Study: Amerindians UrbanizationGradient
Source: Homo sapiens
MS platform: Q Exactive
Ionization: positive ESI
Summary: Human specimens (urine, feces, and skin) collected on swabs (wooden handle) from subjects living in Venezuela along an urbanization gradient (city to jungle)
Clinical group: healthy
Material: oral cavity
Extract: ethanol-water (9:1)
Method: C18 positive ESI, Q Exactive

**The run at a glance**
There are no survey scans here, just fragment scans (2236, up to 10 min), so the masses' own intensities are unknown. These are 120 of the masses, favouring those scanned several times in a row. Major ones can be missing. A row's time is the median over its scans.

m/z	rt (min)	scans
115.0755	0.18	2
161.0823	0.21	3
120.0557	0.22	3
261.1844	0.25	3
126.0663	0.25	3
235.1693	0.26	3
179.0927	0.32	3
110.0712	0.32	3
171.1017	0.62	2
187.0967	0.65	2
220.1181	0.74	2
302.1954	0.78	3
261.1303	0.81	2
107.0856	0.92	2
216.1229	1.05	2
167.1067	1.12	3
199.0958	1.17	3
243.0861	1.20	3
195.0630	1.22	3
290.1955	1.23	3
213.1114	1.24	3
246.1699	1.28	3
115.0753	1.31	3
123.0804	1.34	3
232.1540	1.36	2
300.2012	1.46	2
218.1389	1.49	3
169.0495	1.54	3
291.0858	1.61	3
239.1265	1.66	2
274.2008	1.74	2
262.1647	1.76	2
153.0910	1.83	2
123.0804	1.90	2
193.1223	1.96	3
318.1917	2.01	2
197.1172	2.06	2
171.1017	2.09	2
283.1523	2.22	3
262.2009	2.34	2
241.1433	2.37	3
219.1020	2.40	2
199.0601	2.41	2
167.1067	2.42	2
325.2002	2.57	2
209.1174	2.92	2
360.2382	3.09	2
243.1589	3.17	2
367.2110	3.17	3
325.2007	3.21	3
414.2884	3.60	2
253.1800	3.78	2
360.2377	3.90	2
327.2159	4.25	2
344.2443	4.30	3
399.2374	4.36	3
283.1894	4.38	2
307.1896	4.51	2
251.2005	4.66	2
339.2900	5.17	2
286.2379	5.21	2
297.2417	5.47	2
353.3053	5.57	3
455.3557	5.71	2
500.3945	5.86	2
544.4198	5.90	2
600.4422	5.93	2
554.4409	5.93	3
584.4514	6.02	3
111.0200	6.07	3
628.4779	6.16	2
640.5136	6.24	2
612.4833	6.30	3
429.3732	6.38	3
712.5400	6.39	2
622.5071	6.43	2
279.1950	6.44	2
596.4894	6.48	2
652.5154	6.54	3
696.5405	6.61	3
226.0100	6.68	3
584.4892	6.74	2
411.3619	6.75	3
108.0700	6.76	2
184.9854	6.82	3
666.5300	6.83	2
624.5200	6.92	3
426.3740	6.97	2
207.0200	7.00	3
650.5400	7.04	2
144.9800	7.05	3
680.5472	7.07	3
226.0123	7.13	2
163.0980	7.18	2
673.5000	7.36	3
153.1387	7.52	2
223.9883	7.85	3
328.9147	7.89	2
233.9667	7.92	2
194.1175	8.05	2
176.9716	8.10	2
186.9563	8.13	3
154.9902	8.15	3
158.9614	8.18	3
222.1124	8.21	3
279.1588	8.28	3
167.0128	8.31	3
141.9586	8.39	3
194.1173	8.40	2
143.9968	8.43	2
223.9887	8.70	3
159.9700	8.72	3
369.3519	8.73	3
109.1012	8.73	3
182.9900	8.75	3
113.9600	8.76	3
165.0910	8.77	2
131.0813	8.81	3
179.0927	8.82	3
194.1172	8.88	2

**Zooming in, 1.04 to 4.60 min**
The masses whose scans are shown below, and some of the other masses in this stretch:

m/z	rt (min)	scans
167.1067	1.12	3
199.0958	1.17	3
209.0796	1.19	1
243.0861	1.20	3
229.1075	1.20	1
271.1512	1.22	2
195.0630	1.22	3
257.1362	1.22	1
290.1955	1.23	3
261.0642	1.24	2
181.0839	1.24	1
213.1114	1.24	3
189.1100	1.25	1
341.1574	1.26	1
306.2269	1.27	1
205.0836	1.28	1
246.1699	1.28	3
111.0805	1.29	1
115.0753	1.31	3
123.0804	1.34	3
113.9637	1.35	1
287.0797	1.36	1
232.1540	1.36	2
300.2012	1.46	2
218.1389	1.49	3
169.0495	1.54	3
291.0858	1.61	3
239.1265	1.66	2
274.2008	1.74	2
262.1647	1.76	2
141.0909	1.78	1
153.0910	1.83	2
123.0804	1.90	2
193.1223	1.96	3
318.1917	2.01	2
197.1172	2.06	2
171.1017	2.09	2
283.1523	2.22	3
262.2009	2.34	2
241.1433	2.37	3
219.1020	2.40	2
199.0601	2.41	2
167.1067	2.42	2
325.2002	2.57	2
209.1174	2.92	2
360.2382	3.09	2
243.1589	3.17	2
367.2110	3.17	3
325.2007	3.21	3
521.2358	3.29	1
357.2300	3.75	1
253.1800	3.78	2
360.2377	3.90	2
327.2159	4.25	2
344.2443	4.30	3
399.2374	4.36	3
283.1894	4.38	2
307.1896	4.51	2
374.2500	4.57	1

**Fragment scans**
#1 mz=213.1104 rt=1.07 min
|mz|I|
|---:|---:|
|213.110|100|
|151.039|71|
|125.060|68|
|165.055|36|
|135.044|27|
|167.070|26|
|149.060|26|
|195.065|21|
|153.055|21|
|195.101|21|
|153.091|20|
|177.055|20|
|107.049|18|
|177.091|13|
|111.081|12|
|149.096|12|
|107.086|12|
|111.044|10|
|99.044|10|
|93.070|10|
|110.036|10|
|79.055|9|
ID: Tentative composition C9H18NaO4+. The call may need more than this one scan.

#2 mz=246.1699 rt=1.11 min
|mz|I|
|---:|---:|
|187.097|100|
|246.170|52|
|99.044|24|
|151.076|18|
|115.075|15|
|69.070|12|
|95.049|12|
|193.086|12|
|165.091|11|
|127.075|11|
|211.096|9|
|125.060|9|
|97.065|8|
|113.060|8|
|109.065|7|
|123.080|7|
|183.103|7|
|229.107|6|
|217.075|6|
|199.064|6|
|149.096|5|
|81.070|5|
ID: Ion C12H24NO4+, likely [M]+ of C12H24NO4; structure open. Estimated probability 0.73.
Peak formulas, by exact mass: m/z 246.170 C12H24NO4+ precursor | m/z 187.097 C9H15O4+ | m/z 183.103 C10H15O3+ | m/z 165.091 C10H13O2+ | m/z 151.076 C9H11O2+ | m/z 127.075 C7H11O2+ | m/z 125.060 C7H9O2+ | m/z 115.075 C6H11O2+ | m/z 113.060 C6H9O2+ | m/z 109.065 C7H9O+ | m/z 99.044 C5H7O2+ | m/z 97.065 C6H9O+ | m/z 95.049 C6H7O+ | m/z 81.070 C6H9+ | m/z 69.070 C5H9+
Candidates for C12H24NO4 [M]+, with the chance of each: 0.12 2-(6-carboxyhexanoyloxy)ethyl-trimethylazanium, C[N+](C)(C)CCOC(=O)CCCCCC(=O)O (in silico) | 0.88 other

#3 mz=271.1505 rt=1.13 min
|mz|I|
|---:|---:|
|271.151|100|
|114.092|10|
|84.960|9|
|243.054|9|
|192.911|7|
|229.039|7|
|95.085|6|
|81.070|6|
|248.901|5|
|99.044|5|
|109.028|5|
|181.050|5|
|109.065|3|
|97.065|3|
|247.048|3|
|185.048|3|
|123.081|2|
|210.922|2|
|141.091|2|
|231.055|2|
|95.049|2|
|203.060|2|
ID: Tentative composition C12H24NaO5+.

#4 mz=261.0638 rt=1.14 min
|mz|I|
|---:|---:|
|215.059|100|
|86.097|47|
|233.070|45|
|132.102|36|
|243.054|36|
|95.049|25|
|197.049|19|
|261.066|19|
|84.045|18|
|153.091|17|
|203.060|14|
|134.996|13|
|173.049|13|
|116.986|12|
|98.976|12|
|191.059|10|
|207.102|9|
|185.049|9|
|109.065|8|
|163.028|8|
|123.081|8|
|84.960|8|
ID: Likely metal adduct ion. Estimated probability 0.63.

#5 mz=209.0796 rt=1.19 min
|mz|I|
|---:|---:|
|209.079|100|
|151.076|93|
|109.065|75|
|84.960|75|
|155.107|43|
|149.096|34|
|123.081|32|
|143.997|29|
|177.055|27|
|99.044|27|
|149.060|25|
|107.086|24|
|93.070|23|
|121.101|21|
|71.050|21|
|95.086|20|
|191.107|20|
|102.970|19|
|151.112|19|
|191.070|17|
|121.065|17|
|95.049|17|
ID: By mass alone: 121.065 C8H9O+, 107.086 C8H11+, 95.086 C7H11+, 95.049 C6H7O+, 93.070 C7H9+, 71.050 C4H7O+.

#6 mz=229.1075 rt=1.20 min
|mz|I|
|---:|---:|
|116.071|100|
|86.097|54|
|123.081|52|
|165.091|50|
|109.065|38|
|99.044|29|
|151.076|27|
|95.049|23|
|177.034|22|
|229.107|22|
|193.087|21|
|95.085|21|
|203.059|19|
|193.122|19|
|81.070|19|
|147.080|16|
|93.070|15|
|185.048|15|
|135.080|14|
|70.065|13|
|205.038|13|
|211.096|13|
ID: Mass differences fit 2 H2O to 193.087, CH2O2 + H2O to 165.091. By mass alone: 95.085 C7H11+, 95.049 C6H7O+, 93.070 C7H9+, 86.097 C5H12N+, 81.070 C6H9+, 70.065 C4H8N+. Commonly read as 86.097 (leucine or isoleucine immonium), though other structures fit.

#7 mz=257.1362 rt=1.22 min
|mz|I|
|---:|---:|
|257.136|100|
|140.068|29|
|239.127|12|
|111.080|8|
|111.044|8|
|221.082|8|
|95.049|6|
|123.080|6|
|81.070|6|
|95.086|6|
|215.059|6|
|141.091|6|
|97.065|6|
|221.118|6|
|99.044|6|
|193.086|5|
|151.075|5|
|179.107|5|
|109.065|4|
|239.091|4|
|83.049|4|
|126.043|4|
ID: Mass differences fit H2O to 239.127. By mass alone: 95.086 C7H11+, 81.070 C6H9+.

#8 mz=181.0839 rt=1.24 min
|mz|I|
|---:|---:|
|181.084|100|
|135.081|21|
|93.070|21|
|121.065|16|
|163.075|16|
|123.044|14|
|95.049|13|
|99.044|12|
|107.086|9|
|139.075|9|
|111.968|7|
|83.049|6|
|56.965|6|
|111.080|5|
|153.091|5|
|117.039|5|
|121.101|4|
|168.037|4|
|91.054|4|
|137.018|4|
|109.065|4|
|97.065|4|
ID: Tentative composition C8H14NaO3+. The call may need more than this one scan. Estimated probability 0.72.
Peak formulas, by exact mass: m/z 181.084 C8H14NaO3+ precursor | m/z 139.075 C8H11O2+ | m/z 121.065 C8H9O+ | m/z 111.080 C7H11O+ | m/z 109.065 C7H9O+ | m/z 107.086 C8H11+ | m/z 99.044 C5H7O2+ | m/z 97.065 C6H9O+ | m/z 95.049 C6H7O+ | m/z 93.070 C7H9+ | m/z 91.054 C7H7+ | m/z 83.049 C5H7O+

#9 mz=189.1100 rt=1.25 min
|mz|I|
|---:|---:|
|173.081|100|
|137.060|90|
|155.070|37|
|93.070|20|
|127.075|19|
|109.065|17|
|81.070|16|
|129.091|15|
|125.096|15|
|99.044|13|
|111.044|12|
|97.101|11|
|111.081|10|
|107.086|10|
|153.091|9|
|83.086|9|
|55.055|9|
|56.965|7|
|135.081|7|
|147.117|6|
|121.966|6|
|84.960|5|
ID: Ion C9H17O4+, likely [M+H]+ of C9H16O4; structure open. Estimated probability 0.75.
Peak formulas, by exact mass: m/z 173.081 C8H13O4+ | m/z 155.070 C8H11O3+ | m/z 153.091 C9H13O2+ | m/z 137.060 C8H9O2+ | m/z 129.091 C7H13O2+ | m/z 127.075 C7H11O2+ | m/z 111.081 C7H11O+ | m/z 111.044 C6H7O2+ | m/z 109.065 C7H9O+ | m/z 107.086 C8H11+ | m/z 99.044 C5H7O2+ | m/z 97.101 C7H13+ | m/z 93.070 C7H9+ | m/z 83.086 C6H11+ | m/z 81.070 C6H9+ | m/z 55.055 C4H7+

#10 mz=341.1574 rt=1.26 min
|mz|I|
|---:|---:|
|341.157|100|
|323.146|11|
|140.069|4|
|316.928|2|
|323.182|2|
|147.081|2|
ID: Tentative composition C15H26NaO7+. Estimated probability 0.62.
Peak formulas, by exact mass: m/z 341.157 C15H26NaO7+ precursor | m/z 323.146 C15H24NaO6+ | m/z 147.081 C10H11O+

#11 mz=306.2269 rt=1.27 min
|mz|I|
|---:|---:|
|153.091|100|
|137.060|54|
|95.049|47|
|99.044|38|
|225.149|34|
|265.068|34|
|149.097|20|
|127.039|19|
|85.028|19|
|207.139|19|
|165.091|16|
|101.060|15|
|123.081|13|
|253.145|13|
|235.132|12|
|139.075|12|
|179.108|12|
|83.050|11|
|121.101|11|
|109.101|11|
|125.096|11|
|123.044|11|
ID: Tentative composition C15H32NO5+. This scan alone may not settle the call. Estimated probability 0.74.
Peak formulas, by exact mass: m/z 225.149 C13H21O3+ | m/z 207.139 C13H19O2+ | m/z 165.091 C10H13O2+ | m/z 153.091 C9H13O2+ | m/z 139.075 C8H11O2+ | m/z 137.060 C8H9O2+ | m/z 127.039 C6H7O3+ | m/z 123.044 C7H7O2+ | m/z 109.101 C8H13+ | m/z 101.060 C5H9O2+ | m/z 99.044 C5H7O2+ | m/z 95.049 C6H7O+ | m/z 85.028 C4H5O2+ | m/z 83.050 C5H7O+

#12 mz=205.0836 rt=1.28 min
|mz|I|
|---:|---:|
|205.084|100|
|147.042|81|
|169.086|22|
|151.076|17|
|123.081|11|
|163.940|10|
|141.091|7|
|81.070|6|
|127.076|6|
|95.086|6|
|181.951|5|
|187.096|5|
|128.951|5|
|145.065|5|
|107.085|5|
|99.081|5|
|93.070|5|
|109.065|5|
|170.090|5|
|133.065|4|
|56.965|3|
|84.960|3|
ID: Tentative composition C10H14NaO3+. Estimated probability 0.65.
Peak formulas, by exact mass: m/z 205.084 C10H14NaO3+ precursor | m/z 169.086 C9H13O3+ | m/z 151.076 C9H11O2+ | m/z 147.042 C7H8NaO2+ | m/z 145.065 C10H9O+ | m/z 141.091 C8H13O2+ | m/z 133.065 C9H9O+ | m/z 127.076 C7H11O2+ | m/z 109.065 C7H9O+ | m/z 107.085 C8H11+ | m/z 99.081 C6H11O+ | m/z 95.086 C7H11+ | m/z 93.070 C7H9+ | m/z 81.070 C6H9+
Candidates for C10H14O3 [M+Na]+, with the chance of each: 0.05 2,2,6-trimethyl-7,7a-dihydro-3aH-1,3-benzodioxol-4-one, CC1=CC(=O)C2OC(C)(C)OC2C1 | 0.04 2,2-dimethyl-4,4a,8,8a-tetrahydro-1,3-benzodioxin-5-one, CC1(C)OCC2C(=O)C=CCC2O1 | 0.03 2,2,3a-trimethyl-4,7a-dihydro-1,3-benzodioxol-5-one, CC1(C)OC2C=CC(=O)CC2(C)O1 | 0.88 other

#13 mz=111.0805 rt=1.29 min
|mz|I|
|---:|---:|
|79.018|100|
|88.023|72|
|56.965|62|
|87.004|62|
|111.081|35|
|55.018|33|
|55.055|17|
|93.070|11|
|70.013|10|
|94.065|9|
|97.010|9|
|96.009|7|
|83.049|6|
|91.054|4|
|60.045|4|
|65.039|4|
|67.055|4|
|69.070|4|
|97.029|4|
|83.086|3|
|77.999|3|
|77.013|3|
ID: Ion C7H11O+, likely [M+H]+ of C7H10O; structure open. Some main peaks are unassigned, so the spectrum may be mixed.

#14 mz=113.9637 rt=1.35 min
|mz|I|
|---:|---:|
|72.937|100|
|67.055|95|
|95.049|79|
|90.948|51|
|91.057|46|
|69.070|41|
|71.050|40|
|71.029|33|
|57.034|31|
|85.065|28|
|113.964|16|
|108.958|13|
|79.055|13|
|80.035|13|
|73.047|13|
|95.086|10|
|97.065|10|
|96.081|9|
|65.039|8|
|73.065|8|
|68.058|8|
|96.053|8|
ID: Probably not a sample metabolite as such: iron adduct ion, FeC2H4NO+. Estimated probability 0.97.

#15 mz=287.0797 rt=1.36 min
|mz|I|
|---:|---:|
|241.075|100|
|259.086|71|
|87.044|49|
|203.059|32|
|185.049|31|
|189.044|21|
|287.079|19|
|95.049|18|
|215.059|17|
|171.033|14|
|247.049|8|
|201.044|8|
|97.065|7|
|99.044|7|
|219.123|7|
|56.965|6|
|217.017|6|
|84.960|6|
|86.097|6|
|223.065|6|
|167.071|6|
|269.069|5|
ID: Likely metal adduct ion. Estimated probability 0.51.

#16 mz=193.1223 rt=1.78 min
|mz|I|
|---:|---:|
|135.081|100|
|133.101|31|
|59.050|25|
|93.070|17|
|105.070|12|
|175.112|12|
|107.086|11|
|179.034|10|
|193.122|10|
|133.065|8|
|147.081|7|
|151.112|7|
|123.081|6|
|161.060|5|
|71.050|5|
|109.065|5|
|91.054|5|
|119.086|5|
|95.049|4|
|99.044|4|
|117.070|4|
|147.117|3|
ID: Ion formula C12H17O2+; adduct and structure open. Estimated probability 1.00.
Peak formulas, by exact mass: m/z 193.122 C12H17O2+ precursor | m/z 175.112 C12H15O+ | m/z 151.112 C10H15O+ | m/z 147.081 C10H11O+ | m/z 133.065 C9H9O+ | m/z 119.086 C9H11+ | m/z 109.065 C7H9O+ | m/z 107.086 C8H11+ | m/z 105.070 C8H9+ | m/z 95.049 C6H7O+ | m/z 93.070 C7H9+ | m/z 91.054 C7H7+ | m/z 71.050 C4H7O+ | m/z 59.050 C3H7O+

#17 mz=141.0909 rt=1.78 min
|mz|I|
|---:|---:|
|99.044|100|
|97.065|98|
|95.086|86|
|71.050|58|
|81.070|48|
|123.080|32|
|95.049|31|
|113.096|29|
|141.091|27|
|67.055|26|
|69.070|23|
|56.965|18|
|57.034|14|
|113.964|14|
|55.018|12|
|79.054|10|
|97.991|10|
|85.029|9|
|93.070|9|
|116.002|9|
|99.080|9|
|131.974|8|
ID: Ion formula C8H13O2+; adduct and structure open. Estimated probability 0.99.
Peak formulas, by exact mass: m/z 141.091 C8H13O2+ precursor | m/z 113.096 C7H13O+ | m/z 99.080 C6H11O+ | m/z 99.044 C5H7O2+ | m/z 97.065 C6H9O+ | m/z 95.086 C7H11+ | m/z 95.049 C6H7O+ | m/z 93.070 C7H9+ | m/z 85.029 C4H5O2+ | m/z 81.070 C6H9+ | m/z 79.054 C6H7+ | m/z 71.050 C4H7O+ | m/z 69.070 C5H9+ | m/z 67.055 C5H7+ | m/z 57.034 C3H5O+ | m/z 55.018 C3H3O+

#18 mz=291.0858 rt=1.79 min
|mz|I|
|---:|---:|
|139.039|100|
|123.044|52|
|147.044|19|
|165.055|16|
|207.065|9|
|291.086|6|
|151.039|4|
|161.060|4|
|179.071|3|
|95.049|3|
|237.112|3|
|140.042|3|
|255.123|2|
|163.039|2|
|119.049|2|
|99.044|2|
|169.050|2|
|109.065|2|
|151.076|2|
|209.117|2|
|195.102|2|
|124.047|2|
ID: epicatechin, C15H14O6, [M+H]+, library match (level 2). SMILES Oc1cc(O)c2c(c1)OC(c1ccc(O)c(O)c1)C(O)C2 The spectrum does not separate it from 3`,4,4`,5,7-Pentahydroxyflavan (Oc1cc(O)c2c(c1)OC(c1ccc(O)c(O)c1)CC2O).
Peak formulas, by exact mass: m/z 291.086 C15H15O6+ precursor | m/z 207.065 C11H11O4+ | m/z 179.071 C10H11O3+ | m/z 169.050 C8H9O4+ | m/z 165.055 C9H9O3+ | m/z 163.039 C9H7O3+ | m/z 161.060 C10H9O2+ | m/z 151.039 C8H7O3+ | m/z 147.044 C9H7O2+ | m/z 139.039 C7H7O3+ | m/z 123.044 C7H7O2+ | m/z 119.049 C8H7O+ | m/z 95.049 C6H7O+

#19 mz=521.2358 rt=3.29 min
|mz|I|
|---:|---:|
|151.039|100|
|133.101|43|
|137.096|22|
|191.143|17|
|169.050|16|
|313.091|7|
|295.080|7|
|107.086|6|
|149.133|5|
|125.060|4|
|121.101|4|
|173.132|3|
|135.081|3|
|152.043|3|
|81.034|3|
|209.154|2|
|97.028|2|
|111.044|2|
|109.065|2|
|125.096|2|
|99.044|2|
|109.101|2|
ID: Ion C27H37O10+, likely [M+H]+ of C27H36O10; structure open. Estimated probability 0.88. Likely class: Tannins.
Peak formulas, by exact mass: m/z 313.091 C14H17O8+ | m/z 295.080 C14H15O7+ | m/z 191.143 C13H19O+ | m/z 169.050 C8H9O4+ | m/z 151.039 C8H7O3+ | m/z 149.133 C11H17+ | m/z 137.096 C9H13O+ | m/z 125.060 C7H9O2+ | m/z 107.086 C8H11+
Candidates for C27H36O10 [M+H]+, with the chance of each: 0.16 COc1cc(C(=O)OCC2OC(OC(C)C=CC3C(C)=CC(=O)CC3(C)C)C(O)C(O)C2O)ccc1O (in silico) | 0.84 other

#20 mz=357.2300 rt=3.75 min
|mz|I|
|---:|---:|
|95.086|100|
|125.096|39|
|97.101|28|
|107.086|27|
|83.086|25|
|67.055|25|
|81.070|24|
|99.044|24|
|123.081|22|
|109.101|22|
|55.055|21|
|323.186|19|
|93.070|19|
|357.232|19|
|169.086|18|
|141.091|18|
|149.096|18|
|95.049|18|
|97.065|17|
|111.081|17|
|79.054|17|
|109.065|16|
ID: By mass alone: 109.101 C8H13+, 107.086 C8H11+, 97.101 C7H13+, 95.086 C7H11+, 93.070 C7H9+, 83.086 C6H11+, 81.070 C6H9+, 79.054 C6H7+, 67.055 C5H7+, 55.055 C4H7+.

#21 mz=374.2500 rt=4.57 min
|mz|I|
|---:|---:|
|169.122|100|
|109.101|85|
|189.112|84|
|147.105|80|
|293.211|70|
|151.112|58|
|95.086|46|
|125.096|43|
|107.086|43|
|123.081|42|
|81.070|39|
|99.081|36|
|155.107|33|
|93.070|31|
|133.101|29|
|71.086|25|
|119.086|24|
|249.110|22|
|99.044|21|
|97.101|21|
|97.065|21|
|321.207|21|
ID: By mass alone: 119.086 C9H11+, 109.101 C8H13+, 107.086 C8H11+, 99.081 C6H11O+, 99.044 C5H7O2+, 97.101 C7H13+, 97.065 C6H9O+, 95.086 C7H11+, 93.070 C7H9+, 81.070 C6H9+, 71.086 C5H11+.

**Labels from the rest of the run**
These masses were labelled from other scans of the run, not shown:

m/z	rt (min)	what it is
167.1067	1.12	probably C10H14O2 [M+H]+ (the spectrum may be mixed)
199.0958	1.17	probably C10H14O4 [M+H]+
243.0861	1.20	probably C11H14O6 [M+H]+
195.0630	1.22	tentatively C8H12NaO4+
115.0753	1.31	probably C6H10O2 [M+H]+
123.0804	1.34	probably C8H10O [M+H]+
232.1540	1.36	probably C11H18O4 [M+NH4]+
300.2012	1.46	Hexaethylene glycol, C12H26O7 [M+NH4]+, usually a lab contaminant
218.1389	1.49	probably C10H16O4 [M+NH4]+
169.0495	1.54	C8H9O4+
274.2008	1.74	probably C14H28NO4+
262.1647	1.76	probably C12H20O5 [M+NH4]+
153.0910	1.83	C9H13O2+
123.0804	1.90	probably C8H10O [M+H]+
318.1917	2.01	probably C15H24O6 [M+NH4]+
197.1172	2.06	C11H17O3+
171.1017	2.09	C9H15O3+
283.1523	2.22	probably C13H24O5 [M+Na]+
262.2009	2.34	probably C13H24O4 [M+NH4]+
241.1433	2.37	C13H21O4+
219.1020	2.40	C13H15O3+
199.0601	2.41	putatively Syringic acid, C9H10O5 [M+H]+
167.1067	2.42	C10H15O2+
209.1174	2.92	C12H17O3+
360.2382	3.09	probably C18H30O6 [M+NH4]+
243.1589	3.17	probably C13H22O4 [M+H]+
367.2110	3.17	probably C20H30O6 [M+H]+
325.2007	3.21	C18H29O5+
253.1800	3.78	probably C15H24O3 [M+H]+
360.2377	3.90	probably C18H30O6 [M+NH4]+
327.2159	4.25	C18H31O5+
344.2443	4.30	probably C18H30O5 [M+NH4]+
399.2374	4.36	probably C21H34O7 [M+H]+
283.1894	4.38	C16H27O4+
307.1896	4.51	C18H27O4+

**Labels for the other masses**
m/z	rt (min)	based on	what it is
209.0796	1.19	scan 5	unlabelled
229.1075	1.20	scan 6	unlabelled
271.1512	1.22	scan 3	tentatively C12H24NaO5+
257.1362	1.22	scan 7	unlabelled
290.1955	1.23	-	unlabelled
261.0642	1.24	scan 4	probably a metal adduct ion
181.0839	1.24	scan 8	tentatively C8H14NaO3+
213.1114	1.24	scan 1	tentatively C9H18NaO4+
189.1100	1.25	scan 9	probably C9H16O4 [M+H]+
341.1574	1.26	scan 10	tentatively C15H26NaO7+
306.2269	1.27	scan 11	tentatively C15H32NO5+
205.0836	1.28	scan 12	tentatively C10H14NaO3+
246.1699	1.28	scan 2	probably C12H24NO4 [M]+
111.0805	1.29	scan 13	probably C7H10O [M+H]+ (the spectrum may be mixed)
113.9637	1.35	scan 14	probably an iron adduct ion
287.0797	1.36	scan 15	probably a metal adduct ion
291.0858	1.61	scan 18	putatively epicatechin or an isomer, C15H14O6 [M+H]+
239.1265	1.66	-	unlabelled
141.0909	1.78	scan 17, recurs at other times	C8H13O2+ (perhaps background, or a peak's tail)
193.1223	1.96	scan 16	C12H17O2+
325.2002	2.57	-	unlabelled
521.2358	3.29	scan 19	probably C27H36O10 [M+H]+
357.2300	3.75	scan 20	unlabelled
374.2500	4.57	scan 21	unlabelled